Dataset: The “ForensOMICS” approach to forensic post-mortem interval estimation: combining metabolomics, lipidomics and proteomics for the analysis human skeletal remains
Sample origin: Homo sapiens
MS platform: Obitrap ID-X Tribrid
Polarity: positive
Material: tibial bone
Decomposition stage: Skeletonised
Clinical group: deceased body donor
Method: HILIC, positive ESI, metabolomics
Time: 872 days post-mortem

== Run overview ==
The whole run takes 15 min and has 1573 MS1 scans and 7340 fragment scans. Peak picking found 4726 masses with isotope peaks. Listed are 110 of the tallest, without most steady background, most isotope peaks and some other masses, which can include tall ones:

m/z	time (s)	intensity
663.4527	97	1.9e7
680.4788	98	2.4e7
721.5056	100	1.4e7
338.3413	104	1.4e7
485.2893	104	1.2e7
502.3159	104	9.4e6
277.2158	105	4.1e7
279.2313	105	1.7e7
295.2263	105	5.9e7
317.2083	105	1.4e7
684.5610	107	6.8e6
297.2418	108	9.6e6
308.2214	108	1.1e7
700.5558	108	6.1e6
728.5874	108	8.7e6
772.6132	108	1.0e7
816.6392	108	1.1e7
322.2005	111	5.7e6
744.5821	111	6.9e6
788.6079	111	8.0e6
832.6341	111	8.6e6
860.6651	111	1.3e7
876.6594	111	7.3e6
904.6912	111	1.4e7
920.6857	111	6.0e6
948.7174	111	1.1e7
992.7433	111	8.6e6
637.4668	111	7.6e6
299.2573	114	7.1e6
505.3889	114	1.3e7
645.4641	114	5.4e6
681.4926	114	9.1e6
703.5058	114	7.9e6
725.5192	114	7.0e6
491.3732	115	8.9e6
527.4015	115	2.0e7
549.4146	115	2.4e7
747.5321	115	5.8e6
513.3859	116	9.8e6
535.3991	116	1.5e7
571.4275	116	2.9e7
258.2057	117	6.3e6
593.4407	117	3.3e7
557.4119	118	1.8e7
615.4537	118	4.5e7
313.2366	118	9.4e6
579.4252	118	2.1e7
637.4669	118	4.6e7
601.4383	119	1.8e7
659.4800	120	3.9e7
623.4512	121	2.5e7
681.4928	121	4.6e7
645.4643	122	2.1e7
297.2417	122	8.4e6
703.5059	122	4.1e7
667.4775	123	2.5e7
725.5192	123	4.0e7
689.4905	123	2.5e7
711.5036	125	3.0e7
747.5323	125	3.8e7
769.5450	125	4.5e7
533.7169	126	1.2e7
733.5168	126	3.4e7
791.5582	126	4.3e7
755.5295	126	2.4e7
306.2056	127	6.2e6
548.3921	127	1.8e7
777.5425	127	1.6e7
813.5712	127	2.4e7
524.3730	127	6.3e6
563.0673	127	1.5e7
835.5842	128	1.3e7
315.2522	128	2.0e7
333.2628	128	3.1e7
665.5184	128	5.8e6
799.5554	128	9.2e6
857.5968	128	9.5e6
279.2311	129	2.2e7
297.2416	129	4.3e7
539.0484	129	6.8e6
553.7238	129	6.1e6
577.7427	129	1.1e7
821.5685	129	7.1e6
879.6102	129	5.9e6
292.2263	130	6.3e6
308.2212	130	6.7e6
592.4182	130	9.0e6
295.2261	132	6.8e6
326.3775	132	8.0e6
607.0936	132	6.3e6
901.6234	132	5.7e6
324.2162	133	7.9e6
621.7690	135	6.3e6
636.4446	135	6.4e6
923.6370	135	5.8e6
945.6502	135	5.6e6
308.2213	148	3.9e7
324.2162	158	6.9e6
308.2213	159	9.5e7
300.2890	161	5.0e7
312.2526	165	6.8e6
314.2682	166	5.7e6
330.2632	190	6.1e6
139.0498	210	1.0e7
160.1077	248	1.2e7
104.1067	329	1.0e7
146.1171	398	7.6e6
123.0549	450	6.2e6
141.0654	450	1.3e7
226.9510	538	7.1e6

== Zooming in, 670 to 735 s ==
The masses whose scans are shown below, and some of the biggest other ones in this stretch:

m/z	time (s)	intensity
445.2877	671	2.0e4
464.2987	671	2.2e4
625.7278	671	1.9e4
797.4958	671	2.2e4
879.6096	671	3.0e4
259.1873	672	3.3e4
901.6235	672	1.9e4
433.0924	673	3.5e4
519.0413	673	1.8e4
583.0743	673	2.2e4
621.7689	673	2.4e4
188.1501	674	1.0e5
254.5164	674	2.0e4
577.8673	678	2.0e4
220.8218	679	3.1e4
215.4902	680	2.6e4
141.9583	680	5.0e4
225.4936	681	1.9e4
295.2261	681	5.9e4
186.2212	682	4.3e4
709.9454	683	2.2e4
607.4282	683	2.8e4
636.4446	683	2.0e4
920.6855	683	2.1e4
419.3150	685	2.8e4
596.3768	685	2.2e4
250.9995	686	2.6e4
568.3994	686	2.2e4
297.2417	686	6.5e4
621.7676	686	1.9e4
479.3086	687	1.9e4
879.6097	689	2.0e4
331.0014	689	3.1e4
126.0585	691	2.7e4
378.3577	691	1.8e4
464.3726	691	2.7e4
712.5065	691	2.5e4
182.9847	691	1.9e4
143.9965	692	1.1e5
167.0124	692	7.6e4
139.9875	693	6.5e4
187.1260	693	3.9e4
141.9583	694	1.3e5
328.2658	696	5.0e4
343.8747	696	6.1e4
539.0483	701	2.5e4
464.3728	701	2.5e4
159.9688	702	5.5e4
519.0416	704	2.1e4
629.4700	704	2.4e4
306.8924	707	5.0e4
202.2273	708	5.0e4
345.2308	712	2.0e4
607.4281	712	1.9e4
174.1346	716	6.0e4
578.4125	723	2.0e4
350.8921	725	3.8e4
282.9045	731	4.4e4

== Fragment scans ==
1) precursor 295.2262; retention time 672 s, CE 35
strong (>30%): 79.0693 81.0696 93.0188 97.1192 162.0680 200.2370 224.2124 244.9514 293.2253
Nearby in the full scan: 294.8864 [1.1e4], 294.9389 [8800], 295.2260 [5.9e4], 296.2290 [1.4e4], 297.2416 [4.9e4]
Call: Tentative composition C18H31O3+. Some main peaks are unassigned, so the spectrum may be mixed.

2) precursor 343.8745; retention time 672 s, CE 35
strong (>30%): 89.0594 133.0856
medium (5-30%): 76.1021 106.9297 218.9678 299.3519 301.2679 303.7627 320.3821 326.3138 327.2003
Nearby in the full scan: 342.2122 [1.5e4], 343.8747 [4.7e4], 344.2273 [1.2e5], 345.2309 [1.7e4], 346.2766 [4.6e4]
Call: No formula scored well. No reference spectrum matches. The spectrum may be mixed.

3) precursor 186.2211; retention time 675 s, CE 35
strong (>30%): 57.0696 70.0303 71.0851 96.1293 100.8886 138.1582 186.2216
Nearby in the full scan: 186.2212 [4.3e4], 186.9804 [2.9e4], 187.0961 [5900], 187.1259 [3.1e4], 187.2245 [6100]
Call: Composition C12H28N+; not identified further.

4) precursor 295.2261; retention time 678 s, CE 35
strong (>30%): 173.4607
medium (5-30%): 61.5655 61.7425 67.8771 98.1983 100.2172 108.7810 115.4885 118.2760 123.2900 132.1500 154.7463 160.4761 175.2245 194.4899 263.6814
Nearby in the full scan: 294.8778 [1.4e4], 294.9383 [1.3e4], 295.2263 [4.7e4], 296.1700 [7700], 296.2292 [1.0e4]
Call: Tentative composition C18H31O3+. This scan alone may not settle the call. Some main peaks are unassigned, so the spectrum may be mixed.

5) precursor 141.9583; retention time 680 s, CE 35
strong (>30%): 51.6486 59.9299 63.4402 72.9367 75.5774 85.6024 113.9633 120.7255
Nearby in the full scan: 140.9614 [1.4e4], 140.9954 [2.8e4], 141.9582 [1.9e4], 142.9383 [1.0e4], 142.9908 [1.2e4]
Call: Likely inorganic or metal-containing ion. This scan alone may not settle the call.

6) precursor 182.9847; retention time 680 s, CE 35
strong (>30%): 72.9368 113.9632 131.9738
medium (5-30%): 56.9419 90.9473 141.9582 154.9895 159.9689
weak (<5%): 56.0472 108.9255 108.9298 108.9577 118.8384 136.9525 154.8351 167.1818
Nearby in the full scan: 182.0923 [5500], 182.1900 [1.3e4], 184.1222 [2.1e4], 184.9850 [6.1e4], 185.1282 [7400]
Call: Likely inorganic or metal-containing ion.

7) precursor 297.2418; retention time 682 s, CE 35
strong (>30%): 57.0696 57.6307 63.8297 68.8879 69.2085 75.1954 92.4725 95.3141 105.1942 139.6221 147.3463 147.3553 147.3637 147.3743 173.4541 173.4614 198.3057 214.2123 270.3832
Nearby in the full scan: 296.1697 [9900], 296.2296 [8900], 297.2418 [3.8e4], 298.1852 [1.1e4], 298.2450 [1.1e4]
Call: Tentative composition C18H33O3+. Some main peaks are unassigned, so the spectrum may be mixed.

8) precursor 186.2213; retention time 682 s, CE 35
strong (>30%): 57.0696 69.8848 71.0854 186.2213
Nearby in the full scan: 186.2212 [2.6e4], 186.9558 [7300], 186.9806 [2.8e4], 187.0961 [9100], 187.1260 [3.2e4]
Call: Composition C12H28N+; not identified further. Class: Organonitrogen compounds.

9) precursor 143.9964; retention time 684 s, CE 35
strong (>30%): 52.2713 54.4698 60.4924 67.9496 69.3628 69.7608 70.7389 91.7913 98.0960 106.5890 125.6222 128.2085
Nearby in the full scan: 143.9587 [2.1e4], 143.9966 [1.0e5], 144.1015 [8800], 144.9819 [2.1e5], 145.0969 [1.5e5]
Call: Likely inorganic or metal-containing ion. This scan alone may not settle the call.

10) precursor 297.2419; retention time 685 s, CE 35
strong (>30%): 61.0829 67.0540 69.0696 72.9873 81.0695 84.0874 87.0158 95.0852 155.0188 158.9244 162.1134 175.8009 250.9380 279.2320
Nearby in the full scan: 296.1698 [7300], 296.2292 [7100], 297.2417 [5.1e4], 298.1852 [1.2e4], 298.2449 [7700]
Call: Mass differences fit H2O to 279.2320. Composition C18H33O3+; not identified further. Some main peaks are unassigned, so the spectrum may be mixed.

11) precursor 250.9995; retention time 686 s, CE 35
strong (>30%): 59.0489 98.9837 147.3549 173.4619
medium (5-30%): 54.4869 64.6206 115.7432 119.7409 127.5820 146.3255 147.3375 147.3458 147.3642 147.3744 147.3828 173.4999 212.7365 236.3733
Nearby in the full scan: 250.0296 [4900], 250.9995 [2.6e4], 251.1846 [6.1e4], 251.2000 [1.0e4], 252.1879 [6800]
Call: Tentative composition C6H14Cl2O4P+. This scan alone may not settle the call. Some main peaks are unassigned, so the spectrum may be mixed. The spectrum may be mixed.

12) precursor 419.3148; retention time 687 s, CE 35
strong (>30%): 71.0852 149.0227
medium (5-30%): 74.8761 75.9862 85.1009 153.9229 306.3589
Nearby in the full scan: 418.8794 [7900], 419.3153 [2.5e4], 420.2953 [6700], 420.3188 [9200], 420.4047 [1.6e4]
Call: Likely Diisononyl phthalate, CC(C)CCCCCCOC(=O)c1ccccc1C(=O)OCCCCCCC(C)C or a close isomer (C26H42O4, [M+H]+). Class: Benzene and substituted derivatives.
Ranked candidates for C26H42O4 [M+H]+:
Diisononyl phthalate, CC(C)CCCCCCOC(=O)c1ccccc1C(=O)OCCCCCCC(C)C 20%
Bis(3,5,5-trimethylhexyl) phthalate, CC(CCOC(=O)c1ccccc1C(=O)OCCC(C)CC(C)(C)C)CC(C)(C)C 9%
bis(2,4-dimethylheptyl) benzene-1,2-dicarboxylate, CCCC(C)CC(C)COC(=O)c1ccccc1C(=O)OCC(C)CC(C)CCC 5%
Dinonyl phthalate, CCCCCCCCCOC(=O)c1ccccc1C(=O)OCCCCCCCCC 4%
other 62%

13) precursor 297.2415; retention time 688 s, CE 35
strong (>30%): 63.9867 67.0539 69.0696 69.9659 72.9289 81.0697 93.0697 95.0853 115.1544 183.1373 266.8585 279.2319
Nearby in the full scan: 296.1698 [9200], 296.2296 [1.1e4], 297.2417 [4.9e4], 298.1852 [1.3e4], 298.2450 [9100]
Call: Composition C18H33O3+; not identified further.

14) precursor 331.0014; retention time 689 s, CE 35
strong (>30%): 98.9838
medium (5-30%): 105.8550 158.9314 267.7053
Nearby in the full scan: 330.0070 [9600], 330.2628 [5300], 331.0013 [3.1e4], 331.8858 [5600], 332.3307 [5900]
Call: Likely inorganic or metal-containing ion.

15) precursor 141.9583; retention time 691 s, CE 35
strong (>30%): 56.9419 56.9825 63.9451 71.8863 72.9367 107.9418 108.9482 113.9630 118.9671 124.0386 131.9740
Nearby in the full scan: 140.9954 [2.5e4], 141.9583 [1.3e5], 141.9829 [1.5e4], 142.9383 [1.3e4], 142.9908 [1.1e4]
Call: Likely inorganic or metal-containing ion.

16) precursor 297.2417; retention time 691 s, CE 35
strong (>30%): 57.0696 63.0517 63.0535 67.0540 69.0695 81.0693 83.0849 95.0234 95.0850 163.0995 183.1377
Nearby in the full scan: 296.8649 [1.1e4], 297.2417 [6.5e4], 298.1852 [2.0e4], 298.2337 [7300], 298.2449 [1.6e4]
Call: Composition C18H33O3+; not identified further.
Ranked candidates for C18H34O4 [M+H-H2O]+:
Dimethyl hexadecanedioate, COC(=O)CCCCCCCCCCCCCCC(=O)OC 12%
other 88%

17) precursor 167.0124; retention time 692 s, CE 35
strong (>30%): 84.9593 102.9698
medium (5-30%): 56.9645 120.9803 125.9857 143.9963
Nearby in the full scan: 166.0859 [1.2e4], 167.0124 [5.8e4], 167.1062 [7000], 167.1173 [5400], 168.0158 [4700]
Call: Likely calcium adduct ion: CaC5H7N2O2+.

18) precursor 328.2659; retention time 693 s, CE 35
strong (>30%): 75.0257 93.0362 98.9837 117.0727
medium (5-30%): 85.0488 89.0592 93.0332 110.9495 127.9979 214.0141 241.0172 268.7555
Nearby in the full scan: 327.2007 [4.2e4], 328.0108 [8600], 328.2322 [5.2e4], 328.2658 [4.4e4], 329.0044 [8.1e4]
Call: Tentative composition C19H38NOS+. This ion alone may not settle the call. The spectrum may be mixed.

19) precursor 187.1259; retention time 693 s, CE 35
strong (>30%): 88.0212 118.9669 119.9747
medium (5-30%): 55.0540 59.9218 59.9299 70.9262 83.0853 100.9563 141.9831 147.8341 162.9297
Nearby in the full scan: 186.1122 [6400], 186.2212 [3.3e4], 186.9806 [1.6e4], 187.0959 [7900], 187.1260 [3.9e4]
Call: Composition C9H19N2S+; not identified further. This scan alone may not settle the call. Some main peaks are unassigned, so the spectrum may be mixed.

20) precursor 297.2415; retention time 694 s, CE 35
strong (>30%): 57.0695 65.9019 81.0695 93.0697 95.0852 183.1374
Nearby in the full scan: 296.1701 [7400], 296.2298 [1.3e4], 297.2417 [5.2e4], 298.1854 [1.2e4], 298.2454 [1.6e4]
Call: Composition C18H33O3+; not identified further.

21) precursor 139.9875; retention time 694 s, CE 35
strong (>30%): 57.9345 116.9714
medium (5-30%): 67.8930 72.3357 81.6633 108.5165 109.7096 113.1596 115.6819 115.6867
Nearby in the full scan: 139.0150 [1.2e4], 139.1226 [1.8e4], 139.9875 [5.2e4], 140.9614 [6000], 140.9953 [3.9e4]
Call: Likely inorganic or metal-containing ion. This scan alone may not settle the call.

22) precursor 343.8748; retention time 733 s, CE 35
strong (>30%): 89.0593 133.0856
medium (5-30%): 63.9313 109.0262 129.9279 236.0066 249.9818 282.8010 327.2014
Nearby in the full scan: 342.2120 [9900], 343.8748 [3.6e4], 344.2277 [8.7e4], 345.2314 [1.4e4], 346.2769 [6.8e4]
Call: No formula scored well. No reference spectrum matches. The spectrum may be mixed.

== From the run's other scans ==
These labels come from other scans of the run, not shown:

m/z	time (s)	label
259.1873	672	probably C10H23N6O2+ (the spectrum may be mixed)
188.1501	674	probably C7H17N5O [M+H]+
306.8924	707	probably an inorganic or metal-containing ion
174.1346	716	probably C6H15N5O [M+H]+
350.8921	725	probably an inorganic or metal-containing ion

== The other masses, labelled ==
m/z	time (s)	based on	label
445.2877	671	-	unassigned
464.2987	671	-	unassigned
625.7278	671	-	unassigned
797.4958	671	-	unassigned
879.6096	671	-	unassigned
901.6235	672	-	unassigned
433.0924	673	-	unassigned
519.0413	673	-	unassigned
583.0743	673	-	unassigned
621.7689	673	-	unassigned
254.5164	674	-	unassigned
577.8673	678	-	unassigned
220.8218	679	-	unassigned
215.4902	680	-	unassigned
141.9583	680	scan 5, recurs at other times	probably an inorganic or metal-containing ion (perhaps background, or a peak's tail)
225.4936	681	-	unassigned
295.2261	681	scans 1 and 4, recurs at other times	tentatively C18H31O3+ (the spectrum may be mixed) (perhaps background, or a peak's tail)
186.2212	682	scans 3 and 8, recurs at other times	probably C12H28N+ (perhaps background, or a peak's tail)
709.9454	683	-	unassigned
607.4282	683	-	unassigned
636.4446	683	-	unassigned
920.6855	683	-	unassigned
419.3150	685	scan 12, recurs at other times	likely Diisononyl phthalate or an isomer, C26H42O4 [M+H]+, usually a lab contaminant (perhaps background, or a peak's tail)
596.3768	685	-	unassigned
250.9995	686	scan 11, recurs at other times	tentatively C6H14Cl2O4P+ (the spectrum may be mixed) (perhaps background, or a peak's tail)
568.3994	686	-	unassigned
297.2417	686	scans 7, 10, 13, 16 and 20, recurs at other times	tentatively C18H33O3+ (the spectrum may be mixed) (perhaps background, or a peak's tail)
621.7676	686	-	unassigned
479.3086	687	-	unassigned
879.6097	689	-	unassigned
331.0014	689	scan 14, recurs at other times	probably an inorganic or metal-containing ion (perhaps background, or a peak's tail)
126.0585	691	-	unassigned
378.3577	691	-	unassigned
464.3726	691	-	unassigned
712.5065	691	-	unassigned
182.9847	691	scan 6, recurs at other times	probably an inorganic or metal-containing ion (perhaps background, or a peak's tail)
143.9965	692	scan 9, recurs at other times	probably an inorganic or metal-containing ion (perhaps background, or a peak's tail)
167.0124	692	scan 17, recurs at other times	probably a calcium adduct ion (perhaps background, or a peak's tail)
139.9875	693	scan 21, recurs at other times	probably an inorganic or metal-containing ion (perhaps background, or a peak's tail)
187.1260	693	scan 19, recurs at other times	probably C9H19N2S+ (the spectrum may be mixed) (perhaps background, or a peak's tail)
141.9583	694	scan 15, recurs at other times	probably an inorganic or metal-containing ion (perhaps background, or a peak's tail)
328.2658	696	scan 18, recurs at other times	tentatively C19H38NOS+ (the spectrum may be mixed) (perhaps background, or a peak's tail)
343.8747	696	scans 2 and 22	unassigned
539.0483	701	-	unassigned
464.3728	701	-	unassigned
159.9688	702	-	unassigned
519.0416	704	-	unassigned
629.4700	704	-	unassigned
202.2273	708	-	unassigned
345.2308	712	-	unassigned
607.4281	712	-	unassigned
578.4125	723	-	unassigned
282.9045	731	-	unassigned